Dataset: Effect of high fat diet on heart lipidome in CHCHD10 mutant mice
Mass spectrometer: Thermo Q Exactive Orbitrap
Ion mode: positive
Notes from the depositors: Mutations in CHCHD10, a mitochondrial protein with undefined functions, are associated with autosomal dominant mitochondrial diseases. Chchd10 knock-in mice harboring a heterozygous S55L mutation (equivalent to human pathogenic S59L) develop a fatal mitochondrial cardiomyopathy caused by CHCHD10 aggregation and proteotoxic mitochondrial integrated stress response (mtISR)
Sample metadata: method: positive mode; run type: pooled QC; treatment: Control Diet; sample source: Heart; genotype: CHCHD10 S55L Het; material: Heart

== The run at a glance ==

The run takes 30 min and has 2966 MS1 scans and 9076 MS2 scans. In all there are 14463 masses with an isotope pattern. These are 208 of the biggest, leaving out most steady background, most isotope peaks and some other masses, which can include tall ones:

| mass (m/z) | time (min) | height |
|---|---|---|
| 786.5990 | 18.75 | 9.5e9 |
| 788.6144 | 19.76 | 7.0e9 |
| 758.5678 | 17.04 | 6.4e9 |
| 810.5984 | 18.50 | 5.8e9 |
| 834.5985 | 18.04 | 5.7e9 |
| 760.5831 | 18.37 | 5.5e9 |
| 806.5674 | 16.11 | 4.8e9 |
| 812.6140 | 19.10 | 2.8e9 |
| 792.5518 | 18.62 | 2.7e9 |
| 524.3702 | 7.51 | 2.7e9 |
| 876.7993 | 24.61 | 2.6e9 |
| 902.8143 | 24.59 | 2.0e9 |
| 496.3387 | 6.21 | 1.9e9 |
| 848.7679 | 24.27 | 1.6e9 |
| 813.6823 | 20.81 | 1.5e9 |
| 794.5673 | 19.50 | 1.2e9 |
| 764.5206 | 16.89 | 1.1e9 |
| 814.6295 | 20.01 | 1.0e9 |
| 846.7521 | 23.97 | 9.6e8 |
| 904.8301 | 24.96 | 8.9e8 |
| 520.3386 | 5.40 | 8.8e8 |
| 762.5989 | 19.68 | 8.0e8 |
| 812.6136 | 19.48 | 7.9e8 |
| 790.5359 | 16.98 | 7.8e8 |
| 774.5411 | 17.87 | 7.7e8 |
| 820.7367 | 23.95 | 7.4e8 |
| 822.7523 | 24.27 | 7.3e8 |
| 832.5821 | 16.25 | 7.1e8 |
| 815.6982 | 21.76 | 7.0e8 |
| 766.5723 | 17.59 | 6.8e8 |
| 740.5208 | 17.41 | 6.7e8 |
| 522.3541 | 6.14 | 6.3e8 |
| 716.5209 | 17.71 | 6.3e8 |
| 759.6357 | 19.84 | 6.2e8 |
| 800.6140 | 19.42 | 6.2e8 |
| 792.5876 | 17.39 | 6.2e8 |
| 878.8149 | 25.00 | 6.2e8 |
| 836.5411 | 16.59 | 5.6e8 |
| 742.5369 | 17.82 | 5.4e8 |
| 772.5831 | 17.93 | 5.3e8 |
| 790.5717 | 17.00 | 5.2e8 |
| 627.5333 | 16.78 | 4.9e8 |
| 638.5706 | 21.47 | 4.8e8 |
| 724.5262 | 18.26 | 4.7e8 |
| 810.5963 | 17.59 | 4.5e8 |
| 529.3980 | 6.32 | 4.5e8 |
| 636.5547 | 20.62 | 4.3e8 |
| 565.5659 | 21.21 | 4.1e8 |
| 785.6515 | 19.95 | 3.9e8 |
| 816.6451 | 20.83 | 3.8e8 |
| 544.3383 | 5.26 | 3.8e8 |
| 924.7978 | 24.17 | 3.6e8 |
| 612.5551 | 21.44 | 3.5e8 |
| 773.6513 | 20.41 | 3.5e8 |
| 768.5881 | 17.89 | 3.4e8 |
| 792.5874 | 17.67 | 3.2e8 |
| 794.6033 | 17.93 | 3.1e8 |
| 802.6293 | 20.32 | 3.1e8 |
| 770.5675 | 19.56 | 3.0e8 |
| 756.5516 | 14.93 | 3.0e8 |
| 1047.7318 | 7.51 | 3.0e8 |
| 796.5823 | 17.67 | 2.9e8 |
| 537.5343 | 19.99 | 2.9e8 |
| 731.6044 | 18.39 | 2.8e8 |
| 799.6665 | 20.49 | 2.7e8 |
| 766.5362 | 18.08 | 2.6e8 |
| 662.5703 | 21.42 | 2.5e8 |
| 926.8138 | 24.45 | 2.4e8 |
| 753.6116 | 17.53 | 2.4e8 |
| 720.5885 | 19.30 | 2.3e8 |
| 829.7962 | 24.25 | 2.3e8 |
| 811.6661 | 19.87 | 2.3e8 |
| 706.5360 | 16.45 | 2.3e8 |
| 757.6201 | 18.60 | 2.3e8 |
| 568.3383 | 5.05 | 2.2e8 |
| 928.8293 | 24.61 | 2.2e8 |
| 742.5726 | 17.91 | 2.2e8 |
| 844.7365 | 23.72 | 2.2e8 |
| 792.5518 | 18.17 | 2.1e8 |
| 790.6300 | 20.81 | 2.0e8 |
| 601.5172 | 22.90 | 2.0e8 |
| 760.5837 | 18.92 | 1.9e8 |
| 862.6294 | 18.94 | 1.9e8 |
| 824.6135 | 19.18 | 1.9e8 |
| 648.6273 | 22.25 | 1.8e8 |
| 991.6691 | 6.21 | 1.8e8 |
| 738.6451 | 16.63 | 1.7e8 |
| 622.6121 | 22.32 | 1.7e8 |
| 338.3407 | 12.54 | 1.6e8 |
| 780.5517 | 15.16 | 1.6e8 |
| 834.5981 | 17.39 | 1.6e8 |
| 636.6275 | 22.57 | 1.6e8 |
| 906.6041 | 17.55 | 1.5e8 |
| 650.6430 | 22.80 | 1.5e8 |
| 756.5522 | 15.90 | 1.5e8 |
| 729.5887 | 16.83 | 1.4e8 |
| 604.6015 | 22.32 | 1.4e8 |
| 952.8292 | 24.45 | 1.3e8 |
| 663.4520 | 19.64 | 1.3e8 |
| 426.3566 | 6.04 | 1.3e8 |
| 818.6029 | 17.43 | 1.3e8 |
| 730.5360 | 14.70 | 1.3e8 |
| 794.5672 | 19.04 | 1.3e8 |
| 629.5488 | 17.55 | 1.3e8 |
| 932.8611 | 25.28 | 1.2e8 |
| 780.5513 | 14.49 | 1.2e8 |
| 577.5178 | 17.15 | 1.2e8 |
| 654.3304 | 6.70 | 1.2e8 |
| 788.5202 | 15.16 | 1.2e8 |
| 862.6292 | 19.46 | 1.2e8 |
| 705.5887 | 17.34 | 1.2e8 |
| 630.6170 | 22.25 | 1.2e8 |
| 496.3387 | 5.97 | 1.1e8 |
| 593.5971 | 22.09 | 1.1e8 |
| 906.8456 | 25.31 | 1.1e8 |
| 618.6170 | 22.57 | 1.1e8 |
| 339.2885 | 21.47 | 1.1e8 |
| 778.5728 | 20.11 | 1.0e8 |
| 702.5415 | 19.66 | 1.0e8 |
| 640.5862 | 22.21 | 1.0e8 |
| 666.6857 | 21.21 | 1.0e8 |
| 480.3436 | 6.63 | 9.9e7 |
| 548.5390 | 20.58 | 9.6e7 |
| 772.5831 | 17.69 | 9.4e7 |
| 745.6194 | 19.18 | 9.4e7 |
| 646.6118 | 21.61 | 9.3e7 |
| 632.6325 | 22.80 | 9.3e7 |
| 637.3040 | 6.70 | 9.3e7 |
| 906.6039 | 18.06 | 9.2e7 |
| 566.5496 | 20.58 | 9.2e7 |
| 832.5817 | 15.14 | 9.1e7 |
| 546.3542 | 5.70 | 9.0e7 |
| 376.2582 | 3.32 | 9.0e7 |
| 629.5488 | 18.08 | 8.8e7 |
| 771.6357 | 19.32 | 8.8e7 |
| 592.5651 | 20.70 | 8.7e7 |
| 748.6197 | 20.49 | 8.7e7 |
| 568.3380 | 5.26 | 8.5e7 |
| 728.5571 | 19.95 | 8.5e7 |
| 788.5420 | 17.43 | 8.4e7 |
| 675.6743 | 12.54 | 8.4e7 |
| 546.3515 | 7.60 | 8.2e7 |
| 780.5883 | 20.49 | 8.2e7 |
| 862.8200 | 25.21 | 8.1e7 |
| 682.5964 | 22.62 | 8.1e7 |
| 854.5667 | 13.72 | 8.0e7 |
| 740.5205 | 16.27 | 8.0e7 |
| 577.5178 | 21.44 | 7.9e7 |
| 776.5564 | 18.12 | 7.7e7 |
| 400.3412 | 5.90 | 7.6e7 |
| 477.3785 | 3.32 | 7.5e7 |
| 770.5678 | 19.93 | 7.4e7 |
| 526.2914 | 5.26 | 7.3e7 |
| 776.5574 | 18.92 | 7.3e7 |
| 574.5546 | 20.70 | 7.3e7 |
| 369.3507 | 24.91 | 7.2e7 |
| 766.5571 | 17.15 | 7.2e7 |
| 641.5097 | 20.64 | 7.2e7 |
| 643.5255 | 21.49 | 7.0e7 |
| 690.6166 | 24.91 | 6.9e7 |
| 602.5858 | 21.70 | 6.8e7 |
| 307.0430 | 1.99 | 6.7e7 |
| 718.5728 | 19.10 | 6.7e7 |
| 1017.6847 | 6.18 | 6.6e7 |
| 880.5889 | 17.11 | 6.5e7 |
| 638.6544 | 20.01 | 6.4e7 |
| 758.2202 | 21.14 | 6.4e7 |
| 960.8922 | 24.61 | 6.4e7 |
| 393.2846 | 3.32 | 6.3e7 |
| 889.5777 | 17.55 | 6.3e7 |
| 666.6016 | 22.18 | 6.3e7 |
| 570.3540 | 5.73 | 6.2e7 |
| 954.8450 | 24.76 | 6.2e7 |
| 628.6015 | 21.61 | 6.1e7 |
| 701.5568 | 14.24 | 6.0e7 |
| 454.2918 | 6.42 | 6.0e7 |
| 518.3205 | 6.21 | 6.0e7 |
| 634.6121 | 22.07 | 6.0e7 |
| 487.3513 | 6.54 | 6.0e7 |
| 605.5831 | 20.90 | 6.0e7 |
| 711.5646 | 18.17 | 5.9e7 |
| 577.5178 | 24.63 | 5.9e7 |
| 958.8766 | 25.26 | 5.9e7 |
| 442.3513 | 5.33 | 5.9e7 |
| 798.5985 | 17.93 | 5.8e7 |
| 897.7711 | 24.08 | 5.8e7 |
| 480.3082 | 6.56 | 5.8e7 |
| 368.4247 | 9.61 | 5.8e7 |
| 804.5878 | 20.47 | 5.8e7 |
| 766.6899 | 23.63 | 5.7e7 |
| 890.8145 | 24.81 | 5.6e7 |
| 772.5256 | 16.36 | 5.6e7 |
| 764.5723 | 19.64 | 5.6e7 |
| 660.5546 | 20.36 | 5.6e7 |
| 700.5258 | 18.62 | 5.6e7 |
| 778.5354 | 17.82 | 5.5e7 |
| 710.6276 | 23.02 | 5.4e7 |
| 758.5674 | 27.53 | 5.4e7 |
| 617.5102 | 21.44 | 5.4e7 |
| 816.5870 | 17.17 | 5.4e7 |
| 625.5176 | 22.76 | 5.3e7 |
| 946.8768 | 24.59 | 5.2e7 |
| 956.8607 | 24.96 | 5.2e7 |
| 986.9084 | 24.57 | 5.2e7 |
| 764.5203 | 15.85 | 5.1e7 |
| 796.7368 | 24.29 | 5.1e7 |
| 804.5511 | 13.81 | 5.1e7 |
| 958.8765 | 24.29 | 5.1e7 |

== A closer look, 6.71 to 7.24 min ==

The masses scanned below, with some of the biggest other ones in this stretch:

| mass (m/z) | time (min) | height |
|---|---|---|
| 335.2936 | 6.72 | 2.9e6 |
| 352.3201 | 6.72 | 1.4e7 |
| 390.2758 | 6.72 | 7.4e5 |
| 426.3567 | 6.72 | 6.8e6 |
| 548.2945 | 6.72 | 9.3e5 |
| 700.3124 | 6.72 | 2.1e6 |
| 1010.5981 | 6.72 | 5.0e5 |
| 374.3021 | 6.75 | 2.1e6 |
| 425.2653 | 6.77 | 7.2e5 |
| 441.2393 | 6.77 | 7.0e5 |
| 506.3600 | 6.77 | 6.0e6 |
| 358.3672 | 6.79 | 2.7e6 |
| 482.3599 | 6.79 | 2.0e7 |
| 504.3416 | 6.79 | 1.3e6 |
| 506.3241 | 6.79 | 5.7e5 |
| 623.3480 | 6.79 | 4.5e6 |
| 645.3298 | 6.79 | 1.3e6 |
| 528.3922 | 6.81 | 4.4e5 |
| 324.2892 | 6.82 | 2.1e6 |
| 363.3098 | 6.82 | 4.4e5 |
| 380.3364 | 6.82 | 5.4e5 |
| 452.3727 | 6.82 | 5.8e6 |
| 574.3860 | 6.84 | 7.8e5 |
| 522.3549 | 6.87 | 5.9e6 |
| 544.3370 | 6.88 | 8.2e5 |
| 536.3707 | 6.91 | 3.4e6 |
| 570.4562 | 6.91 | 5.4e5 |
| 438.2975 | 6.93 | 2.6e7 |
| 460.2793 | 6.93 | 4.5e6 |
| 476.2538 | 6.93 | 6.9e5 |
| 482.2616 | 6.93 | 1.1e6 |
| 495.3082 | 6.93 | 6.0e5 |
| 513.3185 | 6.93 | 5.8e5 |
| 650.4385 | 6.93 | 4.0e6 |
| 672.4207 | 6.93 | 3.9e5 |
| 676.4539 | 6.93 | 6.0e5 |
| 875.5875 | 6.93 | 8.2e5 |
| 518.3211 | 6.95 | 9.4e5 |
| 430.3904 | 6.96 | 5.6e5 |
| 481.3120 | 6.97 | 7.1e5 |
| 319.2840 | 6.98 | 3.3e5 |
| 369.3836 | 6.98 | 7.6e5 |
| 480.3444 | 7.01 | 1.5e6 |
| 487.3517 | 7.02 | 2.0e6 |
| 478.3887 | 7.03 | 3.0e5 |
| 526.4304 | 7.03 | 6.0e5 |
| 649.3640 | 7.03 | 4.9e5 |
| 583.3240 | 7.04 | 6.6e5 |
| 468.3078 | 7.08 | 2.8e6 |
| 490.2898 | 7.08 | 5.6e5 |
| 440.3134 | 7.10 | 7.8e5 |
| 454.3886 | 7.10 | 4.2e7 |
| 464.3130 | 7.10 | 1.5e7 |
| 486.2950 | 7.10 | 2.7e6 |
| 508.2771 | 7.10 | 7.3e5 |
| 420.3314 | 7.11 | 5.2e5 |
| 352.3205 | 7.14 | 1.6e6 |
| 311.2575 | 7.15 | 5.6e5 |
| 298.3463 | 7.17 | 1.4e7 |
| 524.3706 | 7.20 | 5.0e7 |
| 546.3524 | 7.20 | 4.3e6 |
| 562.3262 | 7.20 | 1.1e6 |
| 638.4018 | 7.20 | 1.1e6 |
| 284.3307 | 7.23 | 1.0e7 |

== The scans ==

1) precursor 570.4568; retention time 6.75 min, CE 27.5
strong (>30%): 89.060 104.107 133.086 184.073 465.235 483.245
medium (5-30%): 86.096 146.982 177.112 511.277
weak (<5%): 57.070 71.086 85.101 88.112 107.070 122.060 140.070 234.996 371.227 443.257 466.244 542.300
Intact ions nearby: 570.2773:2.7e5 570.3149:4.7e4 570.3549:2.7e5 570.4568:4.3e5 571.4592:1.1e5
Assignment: Fragments with one fitting formula: 133.086 C6H13O3+, 104.107 C5H14NO+, 89.060 C4H9O2+, 86.096 C5H12N+. Commonly read as 133.086 (polyethylene glycol unit), 104.107 (choline), 89.060 (polyethylene glycol unit), though other structures fit. The spectrum may be mixed.

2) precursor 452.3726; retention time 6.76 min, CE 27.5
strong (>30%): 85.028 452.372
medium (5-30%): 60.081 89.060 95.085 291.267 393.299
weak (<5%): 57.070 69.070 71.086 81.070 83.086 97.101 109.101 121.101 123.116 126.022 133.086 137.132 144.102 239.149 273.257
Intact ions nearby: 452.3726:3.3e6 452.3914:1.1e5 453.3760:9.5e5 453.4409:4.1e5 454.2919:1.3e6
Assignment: [M+H]+ of CAR 20:2, C27H49NO4 (rule-based lipid annotation). Double-bond position and branching are not determined.
Assigned peaks:
  m/z 60.081 C3H10N+
  m/z 85.028 C4H5O2+
  m/z 95.085 C7H11+
  m/z 109.101 C8H13+
  m/z 291.267 C20H35O+
  m/z 393.299 C24H41O4+ (loss of C3H9N)
  m/z 452.372 precursor

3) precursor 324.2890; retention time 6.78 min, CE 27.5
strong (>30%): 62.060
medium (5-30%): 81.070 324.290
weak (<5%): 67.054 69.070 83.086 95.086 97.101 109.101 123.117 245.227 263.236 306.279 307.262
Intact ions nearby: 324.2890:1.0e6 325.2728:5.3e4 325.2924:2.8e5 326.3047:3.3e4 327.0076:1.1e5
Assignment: Lipid NAE 18:2 (C20H37NO2, [M+H]+); chains and positions are not fixed.
Assigned peaks:
  m/z 62.060 C2H8NO+
  m/z 81.070 C6H9+
  m/z 109.101 C8H13+
  m/z 306.279 C20H36NO+ (loss of H2O)
  m/z 324.290 precursor

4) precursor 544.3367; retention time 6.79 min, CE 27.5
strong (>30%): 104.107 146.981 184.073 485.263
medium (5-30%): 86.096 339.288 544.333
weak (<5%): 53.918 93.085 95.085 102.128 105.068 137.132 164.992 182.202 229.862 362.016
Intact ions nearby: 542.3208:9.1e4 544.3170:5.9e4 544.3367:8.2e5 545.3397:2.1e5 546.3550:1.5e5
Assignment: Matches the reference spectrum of LPC 18:1: C26H52NO7P, ion [M+Na]+. Class: lysophosphatidylcholine.
Assigned peaks:
  m/z 86.096 C5H12N+
  m/z 95.085 C7H11+
  m/z 104.107 C5H14NO+
  m/z 146.981 C2H5NaO4P+
  m/z 339.288 C21H39O3+
  m/z 485.263 C23H43NaO7P+ (loss of C3H9N)
  m/z 544.333 precursor

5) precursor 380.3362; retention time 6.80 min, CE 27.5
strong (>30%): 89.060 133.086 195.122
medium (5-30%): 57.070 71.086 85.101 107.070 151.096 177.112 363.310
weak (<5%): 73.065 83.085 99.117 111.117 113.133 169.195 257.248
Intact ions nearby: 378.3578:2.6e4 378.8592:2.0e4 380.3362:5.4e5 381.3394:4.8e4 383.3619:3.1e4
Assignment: Likely 3,6,9,12-Tetraoxatetracosan-1-ol, CCCCCCCCCCCCOCCOCCOCCOCCO or a close isomer (C20H42O5, [M+NH4]+). Class: Organooxygen compounds.
Assigned peaks:
  m/z 57.070 C4H9+
  m/z 71.086 C5H11+
  m/z 85.101 C6H13+
  m/z 99.117 C7H15+
  m/z 107.070 C4H11O3+
  m/z 151.096 C6H15O4+
  m/z 195.122 C8H19O5+
  m/z 363.310 C20H43O5+ (loss of NH3)

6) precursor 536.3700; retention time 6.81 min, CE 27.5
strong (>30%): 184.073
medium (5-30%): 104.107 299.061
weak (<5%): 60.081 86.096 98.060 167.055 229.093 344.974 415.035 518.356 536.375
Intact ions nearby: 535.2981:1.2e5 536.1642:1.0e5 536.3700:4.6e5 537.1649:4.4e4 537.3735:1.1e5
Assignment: Level 3: LPC 19:1 | C27H54NO7P | [M+H]+.
Assigned peaks:
  m/z 86.096 C5H12N+
  m/z 104.107 C5H14NO+
  m/z 536.375 precursor

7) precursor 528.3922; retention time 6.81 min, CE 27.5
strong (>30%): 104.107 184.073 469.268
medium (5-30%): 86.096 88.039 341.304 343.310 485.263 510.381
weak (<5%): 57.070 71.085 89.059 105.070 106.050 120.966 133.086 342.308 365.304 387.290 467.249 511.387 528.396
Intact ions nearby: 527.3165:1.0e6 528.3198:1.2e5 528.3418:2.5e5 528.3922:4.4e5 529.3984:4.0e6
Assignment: Fragments with one fitting formula: 104.107 C5H14NO+, 88.039 C3H6NO2+, 86.096 C5H12N+. Commonly read as 104.107 (choline), though other structures fit.

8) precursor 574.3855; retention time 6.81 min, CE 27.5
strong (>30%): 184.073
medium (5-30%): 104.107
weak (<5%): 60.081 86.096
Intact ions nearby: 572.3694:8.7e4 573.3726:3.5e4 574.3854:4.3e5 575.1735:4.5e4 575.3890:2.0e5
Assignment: Composition C30H57NO7P+; not identified further. Class: Glycerophospholipids.
Assigned peaks:
  m/z 104.107 C5H14NO+

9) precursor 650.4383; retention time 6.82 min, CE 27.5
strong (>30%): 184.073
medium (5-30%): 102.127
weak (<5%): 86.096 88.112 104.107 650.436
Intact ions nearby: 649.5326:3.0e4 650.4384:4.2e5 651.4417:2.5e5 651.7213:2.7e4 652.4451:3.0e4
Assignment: Composition C33H65NO9P+; not identified further. Class: Glycerophospholipids.
Assigned peaks:
  m/z 102.127 C6H16N+
  m/z 650.436 precursor

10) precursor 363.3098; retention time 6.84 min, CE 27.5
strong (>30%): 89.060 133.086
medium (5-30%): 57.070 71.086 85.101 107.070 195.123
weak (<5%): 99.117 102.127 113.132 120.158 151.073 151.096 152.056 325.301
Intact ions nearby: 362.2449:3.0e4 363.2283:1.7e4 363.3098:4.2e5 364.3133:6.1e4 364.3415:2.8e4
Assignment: Appears at about the same time as scan 5, and together they fit one molecule, C20H42O5, as [M+NH4]+ there and [M+H]+ here. [M+H]+ of C20H42O5. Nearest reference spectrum 3,6,9,12-Tetraoxatetracosan-1-ol, O(CCOCCO)CCOCCOCCCCCCCCCCCC; the fit is partial, so an isomer is as likely. Branching and double-bond position are not determined by this spectrum.
Assigned peaks:
  m/z 57.070 C4H9+
  m/z 71.086 C5H11+
  m/z 85.101 C6H13+
  m/z 99.117 C7H15+
  m/z 107.070 C4H11O3+
  m/z 113.132 C8H17+
  m/z 151.096 C6H15O4+
  m/z 195.123 C8H19O5+

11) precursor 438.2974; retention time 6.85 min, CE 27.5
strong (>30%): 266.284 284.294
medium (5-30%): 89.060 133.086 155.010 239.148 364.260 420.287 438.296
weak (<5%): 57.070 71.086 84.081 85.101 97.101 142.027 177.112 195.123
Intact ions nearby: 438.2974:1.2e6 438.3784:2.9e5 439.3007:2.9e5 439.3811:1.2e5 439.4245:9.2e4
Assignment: [M+H]+ of C21H44NO6P. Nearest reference: LPE O-16:1; the fit is partial. Class: ether lysophosphatidylethanolamine.
Assigned peaks:
  m/z 84.081 C5H10N+
  m/z 85.101 C6H13+
  m/z 97.101 C7H13+
  m/z 142.027 C2H9NO4P+
  m/z 155.010 C3H8O5P+
  m/z 266.284 C18H36N+
  m/z 284.294 C18H38NO+
  m/z 364.260 C18H39NO4P+ (loss of C3H6O2)
  m/z 420.287 C21H43NO5P+ (loss of H2O)
  m/z 438.296 precursor

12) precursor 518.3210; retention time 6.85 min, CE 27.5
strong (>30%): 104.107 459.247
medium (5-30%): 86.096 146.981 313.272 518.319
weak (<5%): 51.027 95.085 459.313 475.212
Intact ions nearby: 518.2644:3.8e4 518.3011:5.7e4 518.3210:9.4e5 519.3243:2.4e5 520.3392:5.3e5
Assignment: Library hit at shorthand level: LPC 16:0 | C24H50NO7P | [M+Na]+. Belongs to lysophosphatidylcholine.
Assigned peaks:
  m/z 86.096 C5H12N+
  m/z 95.085 C7H11+
  m/z 104.107 C5H14NO+
  m/z 146.981 C2H5NaO4P+
  m/z 313.272 C19H37O3+
  m/z 459.247 C21H41NaO7P+ (loss of C3H9N)
  m/z 518.319 precursor

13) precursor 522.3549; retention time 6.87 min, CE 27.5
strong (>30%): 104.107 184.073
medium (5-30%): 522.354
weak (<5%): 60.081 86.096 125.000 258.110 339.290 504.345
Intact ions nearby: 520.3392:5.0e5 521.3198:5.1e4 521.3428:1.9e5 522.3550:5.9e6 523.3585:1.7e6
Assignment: lysophosphatidylcholine; LPC 18:1; C26H52NO7P; [M+H]+. Double-bond position and branching are not determined.
Assigned peaks:
  m/z 86.096 C5H12N+
  m/z 104.107 C5H14NO+
  m/z 504.345 C26H51NO6P+ (loss of H2O)
  m/z 522.354 precursor

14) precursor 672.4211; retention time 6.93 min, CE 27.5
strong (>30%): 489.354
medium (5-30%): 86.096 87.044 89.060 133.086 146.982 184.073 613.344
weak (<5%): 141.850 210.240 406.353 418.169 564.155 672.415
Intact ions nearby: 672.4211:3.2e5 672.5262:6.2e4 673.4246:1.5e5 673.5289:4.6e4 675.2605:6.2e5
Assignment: Lipid PC 25:1;O (C33H64NO9P, [M+Na]+); chains and positions are not fixed.
Assigned peaks:
  m/z 86.096 C5H12N+
  m/z 87.044 C4H7O2+
  m/z 146.982 C2H5NaO4P+
  m/z 489.354 C28H50NaO5+
  m/z 613.344 C30H55NaO9P+ (loss of C3H9N)
  m/z 672.415 precursor

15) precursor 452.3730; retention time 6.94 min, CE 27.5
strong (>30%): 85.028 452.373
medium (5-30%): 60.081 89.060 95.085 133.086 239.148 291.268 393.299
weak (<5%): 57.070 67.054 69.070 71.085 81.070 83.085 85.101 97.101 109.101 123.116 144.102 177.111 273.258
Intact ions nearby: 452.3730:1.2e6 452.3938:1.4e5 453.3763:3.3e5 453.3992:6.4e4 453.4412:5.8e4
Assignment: acylcarnitine; CAR 20:2; C27H49NO4; [M+H]+.
Assigned peaks:
  m/z 60.081 C3H10N+
  m/z 81.070 C6H9+
  m/z 85.028 C4H5O2+
  m/z 95.085 C7H11+
  m/z 109.101 C8H13+
  m/z 291.268 C20H35O+
  m/z 393.299 C24H41O4+ (loss of C3H9N)
  m/z 452.373 precursor

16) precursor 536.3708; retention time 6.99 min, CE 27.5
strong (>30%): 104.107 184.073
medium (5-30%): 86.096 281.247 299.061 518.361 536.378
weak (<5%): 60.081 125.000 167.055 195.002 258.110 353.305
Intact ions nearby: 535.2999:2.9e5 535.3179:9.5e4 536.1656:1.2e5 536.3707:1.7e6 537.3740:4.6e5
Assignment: Fragments are those of a lysophosphatidylcholine. Mass fits LPC 19:1, C27H54NO7P, as [M+H]+.
Assigned peaks:
  m/z 86.096 C5H12N+
  m/z 104.107 C5H14NO+
  m/z 281.247 C18H33O2+
  m/z 518.361 C27H53NO6P+ (loss of H2O)

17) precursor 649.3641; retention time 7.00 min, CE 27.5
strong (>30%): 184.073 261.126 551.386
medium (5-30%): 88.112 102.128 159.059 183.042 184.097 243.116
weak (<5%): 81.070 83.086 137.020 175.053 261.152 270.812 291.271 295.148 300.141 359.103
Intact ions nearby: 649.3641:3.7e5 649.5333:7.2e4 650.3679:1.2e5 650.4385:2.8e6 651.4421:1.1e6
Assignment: Likely formula C31H57N2O8PS ([M+H]+, ion C31H58N2O8PS+). Class: Carboxylic acids and derivatives.
Assigned peaks:
  m/z 88.112 C5H14N+
  m/z 102.128 C6H16N+
  m/z 159.059 C6H11N2OS+
  m/z 183.042 C5H12O5P+
  m/z 184.097 C9H14NO3+
  m/z 359.103 C11H24N2O7PS+
  m/z 551.386 C31H55N2O4S+ (loss of H3PO4)
Candidates for C31H57N2O8PS [M+H]+, with the chance of each:
  CCCCCC=CCC=CCCCCCCCCCC(=O)SCCNC(=O)CCNC(=O)C(O)C(C)(C)COP(=O)(O)O (in silico) (21%)
  something else (79%)

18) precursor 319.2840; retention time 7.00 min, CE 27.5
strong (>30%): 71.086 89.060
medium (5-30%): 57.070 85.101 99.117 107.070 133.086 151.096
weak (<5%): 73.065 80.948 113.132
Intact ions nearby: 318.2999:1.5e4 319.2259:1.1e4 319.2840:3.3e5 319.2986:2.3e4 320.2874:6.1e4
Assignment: C18H38O4, seen as [M+H]+. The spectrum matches Triethylene Glycol Monododecyl Ether, CCCCCCCCCCCCOCCOCCOCCO (MSI level 2). Chain isomers are possible.
Assigned peaks:
  m/z 57.070 C4H9+
  m/z 71.086 C5H11+
  m/z 73.065 C4H9O+
  m/z 85.101 C6H13+
  m/z 99.117 C7H15+
  m/z 107.070 C4H11O3+
  m/z 151.096 C6H15O4+

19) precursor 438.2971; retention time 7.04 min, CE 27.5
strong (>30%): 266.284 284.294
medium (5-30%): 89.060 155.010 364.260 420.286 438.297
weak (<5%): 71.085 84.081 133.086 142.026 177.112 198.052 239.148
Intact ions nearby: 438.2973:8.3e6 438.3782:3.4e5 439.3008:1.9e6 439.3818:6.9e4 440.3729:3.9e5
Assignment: C21H44NO6P, seen as [M+H]+: LPE O-16:1. (ether lysophosphatidylethanolamine).
Assigned peaks:
  m/z 84.081 C5H10N+
  m/z 142.026 C2H9NO4P+
  m/z 155.010 C3H8O5P+
  m/z 198.052 C5H13NO5P+
  m/z 266.284 C18H36N+
  m/z 284.294 C18H38NO+
  m/z 364.260 C18H39NO4P+ (loss of C3H6O2)
  m/z 420.286 C21H43NO5P+ (loss of H2O)
  m/z 438.297 precursor

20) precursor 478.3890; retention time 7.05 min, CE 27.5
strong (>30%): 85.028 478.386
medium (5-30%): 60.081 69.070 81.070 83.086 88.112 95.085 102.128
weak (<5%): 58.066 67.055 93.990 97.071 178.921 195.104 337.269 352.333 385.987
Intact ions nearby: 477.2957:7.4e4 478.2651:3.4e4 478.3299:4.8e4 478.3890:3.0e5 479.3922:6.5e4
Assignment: Composition C29H52NO4+; not identified further. Class: Fatty Acyls.
Assigned peaks:
  m/z 60.081 C3H10N+
  m/z 69.070 C5H9+
  m/z 81.070 C6H9+
  m/z 83.086 C6H11+
  m/z 85.028 C4H5O2+
  m/z 88.112 C5H14N+
  m/z 95.085 C7H11+
  m/z 102.128 C6H16N+
  m/z 478.386 precursor

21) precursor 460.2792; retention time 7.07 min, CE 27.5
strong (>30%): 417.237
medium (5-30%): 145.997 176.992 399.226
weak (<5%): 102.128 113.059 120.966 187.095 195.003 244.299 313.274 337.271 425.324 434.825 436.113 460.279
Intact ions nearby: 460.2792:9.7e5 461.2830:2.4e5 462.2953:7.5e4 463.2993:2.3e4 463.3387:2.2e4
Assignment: Elutes with scan 19, and together they fit one molecule, C21H44NO6P, as [M+H]+ there and [M+Na]+ here. Tentatively the lipid LPE O-16:1 (C21H44NO6P, [M+Na]+).
Assigned peaks:
  m/z 145.997 C2H6NNaO3P+
  m/z 176.992 C3H7NaO5P+
  m/z 195.003 C3H9NaO6P+
  m/z 399.226 C19H37NaO5P+ (loss of C2H7NO)
  m/z 417.237 C19H39NaO6P+ (loss of C2H5N)
  m/z 460.279 precursor

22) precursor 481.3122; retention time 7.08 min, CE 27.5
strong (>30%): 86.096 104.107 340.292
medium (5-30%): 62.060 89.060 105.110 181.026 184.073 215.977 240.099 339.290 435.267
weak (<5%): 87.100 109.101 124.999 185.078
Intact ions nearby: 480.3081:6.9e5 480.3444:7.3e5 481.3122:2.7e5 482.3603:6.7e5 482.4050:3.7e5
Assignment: Composition C23H47NO7P+; not identified further. Class: Glycerophospholipids. The selected precursor is its M+1 isotope peak. The spectrum may be mixed.

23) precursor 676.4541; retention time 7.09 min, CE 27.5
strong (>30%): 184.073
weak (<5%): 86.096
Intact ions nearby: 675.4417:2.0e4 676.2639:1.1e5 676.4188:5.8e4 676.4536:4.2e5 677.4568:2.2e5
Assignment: Likely formula C35H66NO9P ([M+H]+, ion C35H67NO9P+). Class: Glycerophospholipids.

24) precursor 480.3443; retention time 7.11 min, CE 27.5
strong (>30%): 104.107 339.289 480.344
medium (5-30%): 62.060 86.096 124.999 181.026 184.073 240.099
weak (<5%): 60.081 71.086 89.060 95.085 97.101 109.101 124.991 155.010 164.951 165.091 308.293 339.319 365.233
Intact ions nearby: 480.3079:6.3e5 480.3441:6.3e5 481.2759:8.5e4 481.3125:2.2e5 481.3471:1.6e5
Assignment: Likely formula C24H50NO6P ([M+H]+, ion C24H51NO6P+). Class: Glycerophospholipids. The spectrum may be mixed.
Assigned peaks:
  m/z 62.060 C2H8NO+
  m/z 86.096 C5H12N+
  m/z 104.107 C5H14NO+
  m/z 124.999 C2H6O4P+
  m/z 181.026 C5H10O5P+
  m/z 240.099 C8H19NO5P+
  m/z 339.289 C21H39O3+
  m/z 480.344 precursor

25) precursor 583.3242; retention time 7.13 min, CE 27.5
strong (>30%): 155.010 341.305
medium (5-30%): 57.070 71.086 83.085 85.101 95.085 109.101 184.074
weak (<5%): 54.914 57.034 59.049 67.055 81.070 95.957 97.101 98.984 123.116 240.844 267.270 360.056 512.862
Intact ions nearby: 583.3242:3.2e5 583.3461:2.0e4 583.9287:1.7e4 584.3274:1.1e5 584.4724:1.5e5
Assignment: Tentatively the lipid LPI 18:0 (C27H53O12P, [M+H-H2O]+).
Assigned peaks:
  m/z 57.070 C4H9+
  m/z 59.049 C3H7O+
  m/z 71.086 C5H11+
  m/z 83.085 C6H11+
  m/z 85.101 C6H13+
  m/z 95.085 C7H11+
  m/z 109.101 C8H13+
  m/z 155.010 C3H8O5P+
  m/z 341.305 C21H41O3+

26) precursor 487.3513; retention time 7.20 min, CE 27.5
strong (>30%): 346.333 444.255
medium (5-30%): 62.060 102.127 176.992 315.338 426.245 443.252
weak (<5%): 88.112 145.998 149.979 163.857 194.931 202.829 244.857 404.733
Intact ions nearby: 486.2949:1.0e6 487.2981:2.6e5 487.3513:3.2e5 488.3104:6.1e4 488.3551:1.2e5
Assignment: Losses from the precursor: C2H8NO4P to 346.333. Fragments with one fitting formula: 102.127 C6H16N+, 62.060 C2H8NO+.

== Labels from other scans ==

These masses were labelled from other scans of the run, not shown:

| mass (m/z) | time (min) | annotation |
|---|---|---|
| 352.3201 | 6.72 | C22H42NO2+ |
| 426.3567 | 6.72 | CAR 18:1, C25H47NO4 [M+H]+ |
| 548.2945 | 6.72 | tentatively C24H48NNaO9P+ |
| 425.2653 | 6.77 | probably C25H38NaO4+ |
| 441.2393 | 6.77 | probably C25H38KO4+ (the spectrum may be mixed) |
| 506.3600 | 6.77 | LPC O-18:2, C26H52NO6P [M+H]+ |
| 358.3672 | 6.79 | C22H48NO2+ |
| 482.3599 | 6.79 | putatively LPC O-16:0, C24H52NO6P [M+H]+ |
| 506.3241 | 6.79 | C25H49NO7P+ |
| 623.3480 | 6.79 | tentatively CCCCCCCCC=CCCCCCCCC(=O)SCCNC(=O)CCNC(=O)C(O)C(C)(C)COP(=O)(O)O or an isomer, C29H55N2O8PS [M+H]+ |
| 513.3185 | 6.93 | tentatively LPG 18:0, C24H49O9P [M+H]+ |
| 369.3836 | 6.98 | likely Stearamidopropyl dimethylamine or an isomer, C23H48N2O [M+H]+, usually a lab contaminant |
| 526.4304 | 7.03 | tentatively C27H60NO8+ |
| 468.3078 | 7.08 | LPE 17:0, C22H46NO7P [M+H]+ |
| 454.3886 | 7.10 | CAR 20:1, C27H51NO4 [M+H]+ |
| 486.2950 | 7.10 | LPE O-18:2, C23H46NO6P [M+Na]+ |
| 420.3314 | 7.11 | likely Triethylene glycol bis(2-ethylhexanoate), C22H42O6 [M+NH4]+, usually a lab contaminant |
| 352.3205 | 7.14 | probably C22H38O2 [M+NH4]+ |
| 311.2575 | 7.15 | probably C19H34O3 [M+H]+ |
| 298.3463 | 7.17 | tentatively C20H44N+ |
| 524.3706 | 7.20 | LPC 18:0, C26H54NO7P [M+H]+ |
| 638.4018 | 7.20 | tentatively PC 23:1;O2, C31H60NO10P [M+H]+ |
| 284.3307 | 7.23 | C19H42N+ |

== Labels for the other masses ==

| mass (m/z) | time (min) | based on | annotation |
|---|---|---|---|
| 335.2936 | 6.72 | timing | probably [M+H-NH3]+ of the molecule that gives 352.3201 (C22H41NO2) |
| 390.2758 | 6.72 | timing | probably [M+K]+ of the molecule that gives 352.3201 (C22H41NO2) |
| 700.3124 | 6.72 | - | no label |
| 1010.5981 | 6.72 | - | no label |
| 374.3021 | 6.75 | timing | probably [M+Na]+ of the molecule that gives 352.3201 (C22H41NO2) |
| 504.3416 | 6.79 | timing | probably [M+Na]+ of the molecule that gives 482.3599 (putatively LPC O-16:0) |
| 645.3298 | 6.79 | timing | probably [M+Na]+ of the molecule that gives 623.3480 (C29H55N2O8PS) |
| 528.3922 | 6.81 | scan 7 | no label |
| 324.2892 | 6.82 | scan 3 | NAE 18:2, C20H37NO2 [M+H]+ |
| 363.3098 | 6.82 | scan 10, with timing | probably [M+H]+ of the molecule that gives 380.3364 (likely 3,6,9,12-Tetraoxatetracosan-1-ol or an isomer), usually a lab contaminant |
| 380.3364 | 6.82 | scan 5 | likely 3,6,9,12-Tetraoxatetracosan-1-ol or an isomer, C20H42O5 [M+NH4]+, usually a lab contaminant |
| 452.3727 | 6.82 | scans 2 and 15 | CAR 20:2, C27H49NO4 [M+H]+ |
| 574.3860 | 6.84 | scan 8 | C30H57NO7P+ |
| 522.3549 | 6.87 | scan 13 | LPC 18:1, C26H52NO7P [M+H]+ |
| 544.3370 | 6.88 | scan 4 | putatively LPC 18:1, C26H52NO7P [M+Na]+ |
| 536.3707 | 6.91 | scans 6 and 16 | LPC 19:1, C27H54NO7P [M+H]+ |
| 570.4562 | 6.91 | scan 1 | no label |
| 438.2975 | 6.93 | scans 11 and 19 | putatively LPE O-16:1, C21H44NO6P [M+H]+ |
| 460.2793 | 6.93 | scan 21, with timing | probably [M+Na]+ of the molecule that gives 438.2975 (putatively LPE O-16:1) |
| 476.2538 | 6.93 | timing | probably [M+K]+ of the molecule that gives 438.2975 (putatively LPE O-16:1) |
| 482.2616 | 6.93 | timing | probably [M+2Na-H]+ of the molecule that gives 438.2975 (putatively LPE O-16:1) |
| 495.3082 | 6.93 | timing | probably [M+H-H2O]+ of the molecule that gives 513.3185 (tentatively LPG 18:0) |
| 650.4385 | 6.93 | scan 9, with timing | probably [M+H]+ of the molecule that gives 672.4207 (PC 25:1;O) |
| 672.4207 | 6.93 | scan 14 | PC 25:1;O, C33H64NO9P [M+Na]+ |
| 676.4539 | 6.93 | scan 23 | probably C35H66NO9P [M+H]+ |
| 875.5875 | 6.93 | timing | probably [2M+H]+ of the molecule that gives 438.2975 (putatively LPE O-16:1) |
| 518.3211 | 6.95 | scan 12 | putatively LPC 16:0, C24H50NO7P [M+Na]+ |
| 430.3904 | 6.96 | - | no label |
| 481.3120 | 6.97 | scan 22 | perhaps an isotope peak of C23H47NO7P+ |
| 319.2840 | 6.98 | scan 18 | putatively Triethylene Glycol Monododecyl Ether or an isomer, C18H38O4 [M+H]+, usually a lab contaminant |
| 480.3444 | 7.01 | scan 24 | probably C24H50NO6P [M+H]+ (the spectrum may be mixed) |
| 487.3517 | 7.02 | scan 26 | no label |
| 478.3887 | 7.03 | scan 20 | C29H52NO4+ |
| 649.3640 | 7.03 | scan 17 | probably C31H57N2O8PS [M+H]+ |
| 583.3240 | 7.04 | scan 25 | tentatively LPI 18:0, C27H53O12P [M+H-H2O]+ |
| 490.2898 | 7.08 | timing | probably [M+Na]+ of the molecule that gives 468.3078 (LPE 17:0) |
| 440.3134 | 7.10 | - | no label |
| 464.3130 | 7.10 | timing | probably [M+H]+ of the molecule that gives 486.2950 (LPE O-18:2) |
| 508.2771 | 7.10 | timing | probably [M+2Na-H]+ of the molecule that gives 486.2950 (LPE O-18:2) |
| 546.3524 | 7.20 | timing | probably [M+Na]+ of the molecule that gives 524.3706 (LPC 18:0) |
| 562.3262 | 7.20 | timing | probably [M+K]+ of the molecule that gives 524.3706 (LPC 18:0) |

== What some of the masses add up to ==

- At 6.72 min, 4 masses probably come from one molecule, C22H41NO2: 352.3201 [M+H]+, 374.3021 [M+Na]+, 390.2758 [M+K]+ and 335.2936 [M+H-NH3]+.
- At 6.79 min, 2 masses probably come from one molecule, putatively LPC O-16:0 (C24H52NO6P): 482.3599 [M+H]+ and 504.3416 [M+Na]+.
- At 6.79 min, 2 masses probably come from one molecule, tentatively CCCCCCCCC=CCCCCCCCC(=O)SCCNC(=O)CCNC(=O)C(O)C(C)(C)COP(=O)(O)O or an isomer (C29H55N2O8PS): 623.3480 [M+H]+ and 645.3298 [M+Na]+.
- At 6.82 min, 2 masses probably come from one molecule, likely 3,6,9,12-Tetraoxatetracosan-1-ol or an isomer (C20H42O5), usually a lab contaminant: 380.3364 [M+NH4]+ and 363.3098 [M+H]+.
- At 6.93 min, 5 masses probably come from one molecule, putatively LPE O-16:1 (C21H44NO6P): 438.2975 [M+H]+, 460.2793 [M+Na]+, 476.2538 [M+K]+, 482.2616 [M+2Na-H]+ and 875.5875 [2M+H]+.
- At 6.93 min, 2 masses probably come from one molecule, PC 25:1;O (C33H64NO9P): 672.4207 [M+Na]+ and 650.4385 [M+H]+.
- At 6.93 min, 2 masses probably come from one molecule, tentatively LPG 18:0 (C24H49O9P): 513.3185 [M+H]+ and 495.3082 [M+H-H2O]+.
- At 7.08 min, 2 masses probably come from one molecule, LPE 17:0 (C22H46NO7P): 468.3078 [M+H]+ and 490.2898 [M+Na]+.
- At 7.10 min, 3 masses probably come from one molecule, LPE O-18:2 (C23H46NO6P): 486.2950 [M+Na]+, 464.3130 [M+H]+ and 508.2771 [M+2Na-H]+.
- At 7.20 min, 3 masses probably come from one molecule, LPC 18:0 (C26H54NO7P): 524.3706 [M+H]+, 546.3524 [M+Na]+ and 562.3262 [M+K]+.